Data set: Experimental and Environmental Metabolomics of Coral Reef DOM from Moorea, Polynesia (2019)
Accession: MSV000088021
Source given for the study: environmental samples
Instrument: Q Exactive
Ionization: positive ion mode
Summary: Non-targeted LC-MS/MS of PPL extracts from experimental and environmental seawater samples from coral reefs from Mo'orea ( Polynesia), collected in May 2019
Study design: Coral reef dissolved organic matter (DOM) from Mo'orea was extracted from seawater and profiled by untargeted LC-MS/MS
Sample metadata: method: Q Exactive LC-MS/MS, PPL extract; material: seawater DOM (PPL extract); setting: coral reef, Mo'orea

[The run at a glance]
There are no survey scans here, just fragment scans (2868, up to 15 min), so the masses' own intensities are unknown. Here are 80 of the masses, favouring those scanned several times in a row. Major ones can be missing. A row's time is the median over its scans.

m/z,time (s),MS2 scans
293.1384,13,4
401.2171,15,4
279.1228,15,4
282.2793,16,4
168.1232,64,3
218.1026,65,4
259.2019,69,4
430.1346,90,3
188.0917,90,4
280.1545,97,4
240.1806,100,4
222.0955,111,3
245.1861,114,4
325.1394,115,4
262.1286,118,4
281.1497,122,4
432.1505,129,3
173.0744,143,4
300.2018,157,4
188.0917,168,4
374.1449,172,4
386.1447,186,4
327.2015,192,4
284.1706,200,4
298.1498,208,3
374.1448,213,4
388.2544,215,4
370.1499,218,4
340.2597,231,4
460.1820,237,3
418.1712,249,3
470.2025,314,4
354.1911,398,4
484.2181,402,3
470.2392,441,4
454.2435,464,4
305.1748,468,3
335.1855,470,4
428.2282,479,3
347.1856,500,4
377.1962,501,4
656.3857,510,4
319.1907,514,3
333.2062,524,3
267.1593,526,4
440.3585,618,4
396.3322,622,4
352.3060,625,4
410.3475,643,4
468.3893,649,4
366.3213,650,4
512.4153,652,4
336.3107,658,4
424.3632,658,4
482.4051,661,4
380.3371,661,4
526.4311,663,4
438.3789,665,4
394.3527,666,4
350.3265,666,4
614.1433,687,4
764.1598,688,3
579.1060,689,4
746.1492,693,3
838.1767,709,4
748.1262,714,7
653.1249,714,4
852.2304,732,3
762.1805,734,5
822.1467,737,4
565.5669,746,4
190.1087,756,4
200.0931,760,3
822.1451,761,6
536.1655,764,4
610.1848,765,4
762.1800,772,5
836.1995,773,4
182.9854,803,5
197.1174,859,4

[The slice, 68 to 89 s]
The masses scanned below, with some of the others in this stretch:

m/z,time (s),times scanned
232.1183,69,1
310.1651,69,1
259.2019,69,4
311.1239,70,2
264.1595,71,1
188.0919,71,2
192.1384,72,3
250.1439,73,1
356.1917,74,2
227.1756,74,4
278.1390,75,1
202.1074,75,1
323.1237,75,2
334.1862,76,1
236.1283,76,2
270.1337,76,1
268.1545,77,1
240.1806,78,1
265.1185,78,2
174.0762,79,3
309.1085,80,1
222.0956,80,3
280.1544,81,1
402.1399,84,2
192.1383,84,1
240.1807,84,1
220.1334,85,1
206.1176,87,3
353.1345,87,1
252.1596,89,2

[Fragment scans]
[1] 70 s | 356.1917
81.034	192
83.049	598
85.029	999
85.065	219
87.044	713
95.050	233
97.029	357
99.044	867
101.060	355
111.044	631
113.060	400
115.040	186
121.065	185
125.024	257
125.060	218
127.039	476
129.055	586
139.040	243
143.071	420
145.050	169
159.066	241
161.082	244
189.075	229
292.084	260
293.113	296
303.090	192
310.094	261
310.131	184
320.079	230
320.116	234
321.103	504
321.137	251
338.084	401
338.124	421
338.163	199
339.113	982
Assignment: Ion C14H30NO9+, likely [M+NH4]+ of C14H26O9; structure open. Confidence 0.90.
Peak formulas, by exact mass: 81.034 C5H5O+; 83.049 C5H7O+; 85.029 C4H5O2+; 85.065 C5H9O+; 87.044 C4H7O2+; 95.050 C6H7O+; 97.029 C5H5O2+; 99.044 C5H7O2+; 101.060 C5H9O2+; 111.044 C6H7O2+; 113.060 C6H9O2+; 115.040 C5H7O3+; 121.065 C8H9O+; 125.024 C6H5O3+; 125.060 C7H9O2+; 127.039 C6H7O3+; 129.055 C6H9O3+; 139.040 C7H7O3+; 143.071 C7H11O3+; 145.050 C6H9O4+; 159.066 C7H11O4+; 161.082 C7H13O4+

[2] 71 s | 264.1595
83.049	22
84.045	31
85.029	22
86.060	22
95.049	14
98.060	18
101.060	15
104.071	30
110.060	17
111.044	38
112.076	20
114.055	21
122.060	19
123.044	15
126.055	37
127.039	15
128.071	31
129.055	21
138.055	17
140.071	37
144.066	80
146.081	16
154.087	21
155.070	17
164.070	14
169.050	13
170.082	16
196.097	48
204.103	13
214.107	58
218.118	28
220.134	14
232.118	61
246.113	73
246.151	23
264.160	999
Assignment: The ion is C15H22NO3+. Confidence 0.91.
Peak formulas, by exact mass: 83.049 C5H7O+; 84.045 C4H6NO+; 85.029 C4H5O2+; 86.060 C4H8NO+; 95.049 C6H7O+; 98.060 C5H8NO+; 101.060 C5H9O2+; 104.071 C4H10NO2+; 110.060 C6H8NO+; 111.044 C6H7O2+; 112.076 C6H10NO+; 114.055 C5H8NO2+; 122.060 C7H8NO+; 123.044 C7H7O2+; 126.055 C6H8NO2+; 127.039 C6H7O3+; 128.071 C6H10NO2+; 129.055 C6H9O3+; 138.055 C7H8NO2+; 140.071 C7H10NO2+; 144.066 C6H10NO3+; 146.081 C6H12NO3+; 154.087 C8H12NO2+; 155.070 C8H11O3+; 164.070 C9H10NO2+; 170.082 C8H12NO3+ loss of C7H10; 196.097 C10H14NO3+ loss of C5H8; 204.103 C12H14NO2+ loss of C3H8O; 218.118 C13H16NO2+ loss of C2H6O; 220.134 C13H18NO2+ loss of C2H4O; 264.160 precursor

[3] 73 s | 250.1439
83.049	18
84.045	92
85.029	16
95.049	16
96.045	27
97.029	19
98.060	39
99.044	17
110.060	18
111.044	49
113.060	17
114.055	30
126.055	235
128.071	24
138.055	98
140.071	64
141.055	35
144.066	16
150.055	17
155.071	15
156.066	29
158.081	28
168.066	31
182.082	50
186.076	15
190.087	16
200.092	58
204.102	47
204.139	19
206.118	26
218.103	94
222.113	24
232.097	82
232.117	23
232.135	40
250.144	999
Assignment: The ion is C14H20NO3+. Confidence 1.00.
Peak formulas, by exact mass: 83.049 C5H7O+; 84.045 C4H6NO+; 85.029 C4H5O2+; 95.049 C6H7O+; 96.045 C5H6NO+; 97.029 C5H5O2+; 98.060 C5H8NO+; 99.044 C5H7O2+; 110.060 C6H8NO+; 111.044 C6H7O2+; 113.060 C6H9O2+; 114.055 C5H8NO2+; 126.055 C6H8NO2+; 128.071 C6H10NO2+; 138.055 C7H8NO2+; 140.071 C7H10NO2+; 141.055 C7H9O3+; 144.066 C6H10NO3+; 150.055 C8H8NO2+; 155.071 C8H11O3+ loss of C6H9N; 156.066 C7H10NO3+ loss of C7H10; 158.081 C7H12NO3+ loss of C7H8; 168.066 C8H10NO3+ loss of C6H10; 182.082 C9H12NO3+ loss of C5H8; 190.087 C11H12NO2+ loss of C3H8O; 204.102 C12H14NO2+ loss of C2H6O; 204.139 C13H18NO+ loss of CH2O2; 206.118 C12H16NO2+ loss of C2H4O; 222.113 C12H16NO3+ loss of C2H4; 250.144 precursor

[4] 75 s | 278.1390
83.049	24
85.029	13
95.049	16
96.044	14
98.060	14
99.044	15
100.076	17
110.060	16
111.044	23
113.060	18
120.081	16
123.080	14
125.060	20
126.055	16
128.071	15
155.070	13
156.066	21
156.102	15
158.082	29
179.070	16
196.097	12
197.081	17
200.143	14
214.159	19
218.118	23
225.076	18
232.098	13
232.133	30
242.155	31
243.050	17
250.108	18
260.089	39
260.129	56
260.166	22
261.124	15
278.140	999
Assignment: The ion is C15H20NO4+. Confidence 0.97.
Peak formulas, by exact mass: 83.049 C5H7O+; 85.029 C4H5O2+; 95.049 C6H7O+; 96.044 C5H6NO+; 98.060 C5H8NO+; 99.044 C5H7O2+; 100.076 C5H10NO+; 110.060 C6H8NO+; 111.044 C6H7O2+; 113.060 C6H9O2+; 120.081 C8H10N+; 123.080 C8H11O+; 125.060 C7H9O2+; 126.055 C6H8NO2+; 128.071 C6H10NO2+; 155.070 C8H11O3+; 156.066 C7H10NO3+; 156.102 C8H14NO2+; 158.082 C7H12NO3+; 179.070 C10H11O3+ loss of C5H9NO; 196.097 C10H14NO3+ loss of C5H6O; 197.081 C10H13O4+ loss of C5H7N; 200.143 C14H18N+ loss of CH2O4; 218.118 C13H16NO2+ loss of C2H4O2; 232.098 C13H14NO3+ loss of C2H6O; 232.133 C14H18NO2+ loss of CH2O2; 250.108 C13H16NO4+ loss of C2H4; 260.129 C15H18NO3+ loss of H2O; 278.140 precursor

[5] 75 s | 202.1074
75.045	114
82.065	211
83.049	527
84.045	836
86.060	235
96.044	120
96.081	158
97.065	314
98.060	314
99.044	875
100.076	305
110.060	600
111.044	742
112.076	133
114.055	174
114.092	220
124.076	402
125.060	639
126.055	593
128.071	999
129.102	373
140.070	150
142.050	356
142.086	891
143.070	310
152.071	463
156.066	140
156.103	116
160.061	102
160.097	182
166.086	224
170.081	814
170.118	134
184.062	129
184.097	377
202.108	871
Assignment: The ion is C9H16NO4+. Confidence 1.00.
Peak formulas, by exact mass: 75.045 C3H7O2+; 82.065 C5H8N+; 83.049 C5H7O+; 84.045 C4H6NO+; 86.060 C4H8NO+; 96.044 C5H6NO+; 96.081 C6H10N+; 97.065 C6H9O+; 98.060 C5H8NO+; 99.044 C5H7O2+; 100.076 C5H10NO+; 110.060 C6H8NO+ loss of C3H8O3; 111.044 C6H7O2+ loss of C3H9NO2; 112.076 C6H10NO+ loss of C3H6O3; 114.055 C5H8NO2+ loss of C4H8O2; 114.092 C6H12NO+ loss of C3H4O3; 124.076 C7H10NO+ loss of C2H6O3; 125.060 C7H9O2+ loss of C2H7NO2; 126.055 C6H8NO2+ loss of C3H8O2; 128.071 C6H10NO2+ loss of C3H6O2; 140.070 C7H10NO2+ loss of C2H6O2; 142.050 C6H8NO3+ loss of C3H8O; 142.086 C7H12NO2+ loss of C2H4O2; 143.070 C7H11O3+ loss of C2H5NO; 152.071 C8H10NO2+; 156.066 C7H10NO3+ loss of C2H6O; 156.103 C8H14NO2+ loss of CH2O2; 160.061 C6H10NO4+ loss of C3H6; 160.097 C7H14NO3+ loss of C2H2O; 166.086 C9H12NO2+ loss of 2 H2O; 170.081 C8H12NO3+ loss of CH4O; 184.097 C9H14NO3+ loss of H2O; 202.108 precursor

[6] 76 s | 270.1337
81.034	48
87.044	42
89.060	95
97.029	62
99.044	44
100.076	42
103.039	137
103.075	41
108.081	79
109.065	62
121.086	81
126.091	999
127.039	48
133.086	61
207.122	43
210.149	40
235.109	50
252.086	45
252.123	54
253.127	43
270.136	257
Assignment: The ion is C13H20NO5+. Confidence 0.99.
Peak formulas, by exact mass: 81.034 C5H5O+; 87.044 C4H7O2+; 89.060 C4H9O2+; 97.029 C5H5O2+; 99.044 C5H7O2+; 100.076 C5H10NO+; 103.039 C4H7O3+; 103.075 C5H11O2+; 108.081 C7H10N+; 109.065 C7H9O+; 121.086 C5H13O3+; 126.091 C7H12NO+; 127.039 C6H7O3+; 133.086 C6H13O3+; 252.123 C13H18NO4+ loss of H2O; 270.136 precursor

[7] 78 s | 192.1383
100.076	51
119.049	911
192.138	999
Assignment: The ion is C12H18NO+. Confidence 1.00.
Peak formulas, by exact mass: 100.076 C5H10NO+ loss of C7H8; 119.049 C8H7O+ loss of C4H11N; 192.138 precursor

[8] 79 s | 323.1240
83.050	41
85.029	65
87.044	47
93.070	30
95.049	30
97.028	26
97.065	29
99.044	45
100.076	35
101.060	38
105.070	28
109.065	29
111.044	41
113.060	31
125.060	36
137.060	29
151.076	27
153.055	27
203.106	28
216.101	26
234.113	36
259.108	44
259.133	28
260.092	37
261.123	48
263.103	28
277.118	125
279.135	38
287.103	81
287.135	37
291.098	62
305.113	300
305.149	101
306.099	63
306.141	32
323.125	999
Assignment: The ion is C15H19N2O6+. Confidence 0.99.
Peak formulas, by exact mass: 83.050 C5H7O+; 85.029 C4H5O2+; 87.044 C4H7O2+; 93.070 C7H9+; 95.049 C6H7O+; 97.028 C5H5O2+; 97.065 C6H9O+; 99.044 C5H7O2+; 100.076 C5H10NO+; 101.060 C5H9O2+; 105.070 C8H9+; 109.065 C7H9O+; 111.044 C6H7O2+; 113.060 C6H9O2+; 125.060 C7H9O2+; 137.060 C8H9O2+; 151.076 C9H11O2+; 153.055 C8H9O3+; 203.106 C13H15O2+; 234.113 C13H16NO3+ loss of C2H3NO3; 259.108 C14H15N2O3+ loss of CH2O2 + H2O; 260.092 C14H14NO4+ loss of CH5NO2; 261.123 C14H17N2O3+ loss of CH2O3; 263.103 C13H15N2O4+ loss of C2H4O2; 277.118 C14H17N2O4+ loss of CH2O2; 279.135 C14H19N2O4+ loss of CO2; 287.103 C15H15N2O4+ loss of 2 H2O; 291.098 C14H15N2O5+ loss of CH4O; 305.113 C15H17N2O5+ loss of H2O; 323.125 precursor

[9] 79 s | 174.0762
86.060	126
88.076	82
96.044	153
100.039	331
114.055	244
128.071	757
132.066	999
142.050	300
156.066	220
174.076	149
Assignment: Ion C7H12NO4+, likely [M+H]+ of C7H11NO4; structure open. Confidence 1.00. Likely class: Carboxylic acids and derivatives.
Peak formulas, by exact mass: 86.060 C4H8NO+ loss of C3H4O3; 88.076 C4H10NO+ loss of C3H2O3; 96.044 C5H6NO+ loss of C2H6O3; 100.039 C4H6NO2+ loss of C3H6O2; 114.055 C5H8NO2+ loss of C2H4O2; 128.071 C6H10NO2+ loss of CH2O2; 132.066 C5H10NO3+ loss of C2H2O; 142.050 C6H8NO3+ loss of CH4O; 156.066 C7H10NO3+ loss of H2O; 174.076 precursor

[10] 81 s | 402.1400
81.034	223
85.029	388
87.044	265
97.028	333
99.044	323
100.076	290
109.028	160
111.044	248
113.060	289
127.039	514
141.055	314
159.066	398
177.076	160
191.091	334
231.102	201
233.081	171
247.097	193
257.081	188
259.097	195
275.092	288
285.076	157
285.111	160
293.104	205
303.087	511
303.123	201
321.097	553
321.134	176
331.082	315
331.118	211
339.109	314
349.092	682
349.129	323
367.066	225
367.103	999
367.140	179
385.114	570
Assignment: The ion is C17H24NO10+. Confidence 1.00.
Peak formulas, by exact mass: 81.034 C5H5O+; 85.029 C4H5O2+; 87.044 C4H7O2+; 97.028 C5H5O2+; 99.044 C5H7O2+; 109.028 C6H5O2+; 111.044 C6H7O2+; 113.060 C6H9O2+; 127.039 C6H7O3+; 141.055 C7H9O3+; 159.066 C7H11O4+; 177.076 C7H13O5+; 191.091 C8H15O5+; 231.102 C14H15O3+; 233.081 C13H13O4+; 247.097 C14H15O4+; 257.081 C15H13O4+; 259.097 C15H15O4+; 275.092 C15H15O5+; 285.076 C16H13O5+; 303.087 C16H15O6+; 321.097 C16H17O7+; 331.082 C17H15O7+; 349.092 C17H17O8+ loss of 2 H2O + NH3; 367.103 C17H19O9+ loss of H2O + NH3; 385.114 C17H21O10+ loss of NH3

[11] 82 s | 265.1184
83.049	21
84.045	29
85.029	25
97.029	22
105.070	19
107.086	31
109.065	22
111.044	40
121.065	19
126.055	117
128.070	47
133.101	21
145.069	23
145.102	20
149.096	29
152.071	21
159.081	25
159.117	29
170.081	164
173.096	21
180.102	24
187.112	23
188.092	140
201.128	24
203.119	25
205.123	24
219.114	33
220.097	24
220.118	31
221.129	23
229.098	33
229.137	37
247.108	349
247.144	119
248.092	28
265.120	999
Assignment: The ion is C13H17N2O4+. Confidence 0.99.
Peak formulas, by exact mass: 83.049 C5H7O+; 84.045 C4H6NO+; 85.029 C4H5O2+; 97.029 C5H5O2+; 105.070 C8H9+; 107.086 C8H11+; 109.065 C7H9O+; 111.044 C6H7O2+; 121.065 C8H9O+; 126.055 C6H8NO2+; 128.070 C6H10NO2+; 133.101 C10H13+; 145.102 C11H13+; 149.096 C10H13O+; 152.071 C8H10NO2+; 159.081 C11H11O+; 159.117 C12H15+; 170.081 C8H12NO3+ loss of C5H5NO; 173.096 C12H13O+ loss of CH4N2O3; 180.102 C10H14NO2+ loss of C3H3NO2; 188.092 C8H14NO4+ loss of C5H3N; 203.119 C12H15N2O+ loss of CH2O3; 219.114 C12H15N2O2+ loss of CH2O2; 220.097 C12H14NO3+ loss of CH3NO; 221.129 C12H17N2O2+ loss of CO2; 229.098 C13H13N2O2+ loss of 2 H2O; 247.108 C13H15N2O3+ loss of H2O; 248.092 C13H14NO4+ loss of NH3; 265.120 precursor

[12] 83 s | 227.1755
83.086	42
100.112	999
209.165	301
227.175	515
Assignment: The ion is C12H23N2O2+. Confidence 1.00.
Peak formulas, by exact mass: 83.086 C6H11+; 100.112 C6H14N+; 209.165 C12H21N2O+ loss of H2O; 227.175 precursor

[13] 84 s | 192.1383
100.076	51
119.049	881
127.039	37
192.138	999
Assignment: The ion is C12H18NO+. Confidence 1.00.
Peak formulas, by exact mass: 100.076 C5H10NO+ loss of C7H8; 119.049 C8H7O+ loss of C4H11N; 192.138 precursor

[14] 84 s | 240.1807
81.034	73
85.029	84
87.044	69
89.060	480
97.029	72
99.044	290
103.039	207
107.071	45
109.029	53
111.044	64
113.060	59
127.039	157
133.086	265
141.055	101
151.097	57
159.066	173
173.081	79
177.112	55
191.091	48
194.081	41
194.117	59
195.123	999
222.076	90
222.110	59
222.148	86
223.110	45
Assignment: Ion C10H26NO5+, likely [M+NH4]+ of C10H22O5; structure open. Confidence 0.91.
Peak formulas, by exact mass: 81.034 C5H5O+; 85.029 C4H5O2+; 87.044 C4H7O2+; 89.060 C4H9O2+; 97.029 C5H5O2+; 99.044 C5H7O2+; 103.039 C4H7O3+; 107.071 C4H11O3+; 111.044 C6H7O2+; 113.060 C6H9O2+; 151.097 C6H15O4+ loss of C4H11NO; 177.112 C8H17O4+; 195.123 C8H19O5+ loss of C2H7N

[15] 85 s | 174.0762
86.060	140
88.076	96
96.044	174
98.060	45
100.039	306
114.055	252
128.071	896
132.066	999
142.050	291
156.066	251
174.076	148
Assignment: Ion C7H12NO4+, likely [M+H]+ of C7H11NO4; structure open. Confidence 1.00.
Peak formulas, by exact mass: 86.060 C4H8NO+ loss of C3H4O3; 88.076 C4H10NO+ loss of C3H2O3; 96.044 C5H6NO+ loss of C2H6O3; 98.060 C5H8NO+ loss of C2H4O3; 100.039 C4H6NO2+ loss of C3H6O2; 114.055 C5H8NO2+ loss of C2H4O2; 128.071 C6H10NO2+ loss of CH2O2; 132.066 C5H10NO3+ loss of C2H2O; 142.050 C6H8NO3+ loss of CH4O; 156.066 C7H10NO3+ loss of H2O; 174.076 precursor

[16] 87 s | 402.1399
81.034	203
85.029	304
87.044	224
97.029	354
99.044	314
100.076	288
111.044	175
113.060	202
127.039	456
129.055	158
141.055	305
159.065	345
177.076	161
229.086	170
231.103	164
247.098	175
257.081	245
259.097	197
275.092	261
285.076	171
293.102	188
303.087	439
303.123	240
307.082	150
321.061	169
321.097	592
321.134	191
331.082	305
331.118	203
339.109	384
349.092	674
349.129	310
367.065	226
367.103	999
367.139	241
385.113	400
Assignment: The ion is C17H24NO10+. Confidence 1.00.
Peak formulas, by exact mass: 81.034 C5H5O+; 85.029 C4H5O2+; 87.044 C4H7O2+; 97.029 C5H5O2+; 99.044 C5H7O2+; 111.044 C6H7O2+; 113.060 C6H9O2+; 127.039 C6H7O3+; 129.055 C6H9O3+; 141.055 C7H9O3+; 159.065 C7H11O4+; 177.076 C7H13O5+; 229.086 C14H13O3+; 231.103 C14H15O3+; 257.081 C15H13O4+; 259.097 C15H15O4+; 275.092 C15H15O5+; 285.076 C16H13O5+; 293.102 C15H17O6+; 303.087 C16H15O6+; 307.082 C15H15O7+; 321.061 C15H13O8+; 321.097 C16H17O7+; 331.082 C17H15O7+; 339.109 C16H19O8+ loss of CH5NO2; 349.092 C17H17O8+ loss of 2 H2O + NH3; 367.103 C17H19O9+ loss of H2O + NH3; 385.113 C17H21O10+ loss of NH3

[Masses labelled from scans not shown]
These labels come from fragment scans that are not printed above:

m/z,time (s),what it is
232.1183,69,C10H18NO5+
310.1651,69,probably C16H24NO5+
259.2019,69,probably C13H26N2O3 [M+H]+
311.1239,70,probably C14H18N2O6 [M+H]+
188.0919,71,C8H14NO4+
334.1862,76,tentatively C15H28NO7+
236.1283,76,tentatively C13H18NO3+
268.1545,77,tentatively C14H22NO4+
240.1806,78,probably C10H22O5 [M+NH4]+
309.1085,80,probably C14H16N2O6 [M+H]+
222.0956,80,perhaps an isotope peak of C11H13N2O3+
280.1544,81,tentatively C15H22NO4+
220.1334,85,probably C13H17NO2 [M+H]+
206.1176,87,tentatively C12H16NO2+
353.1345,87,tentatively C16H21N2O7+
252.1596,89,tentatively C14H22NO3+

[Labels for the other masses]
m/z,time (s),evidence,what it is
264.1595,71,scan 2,C15H22NO3+
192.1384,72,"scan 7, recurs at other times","C12H18NO+ (perhaps background, or a peak's tail)"
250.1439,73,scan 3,C14H20NO3+
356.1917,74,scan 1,probably C14H26O9 [M+NH4]+
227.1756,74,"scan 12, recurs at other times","C12H23N2O2+ (perhaps background, or a peak's tail)"
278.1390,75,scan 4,C15H20NO4+
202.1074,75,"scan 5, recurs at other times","C9H16NO4+ (perhaps background, or a peak's tail)"
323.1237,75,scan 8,C15H19N2O6+
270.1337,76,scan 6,C13H20NO5+
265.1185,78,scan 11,C13H17N2O4+
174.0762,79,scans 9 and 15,probably C7H11NO4 [M+H]+
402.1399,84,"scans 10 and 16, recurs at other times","C17H24NO10+ (perhaps background, or a peak's tail)"
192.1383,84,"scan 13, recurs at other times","C12H18NO+ (perhaps background, or a peak's tail)"
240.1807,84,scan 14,probably C10H22O5 [M+NH4]+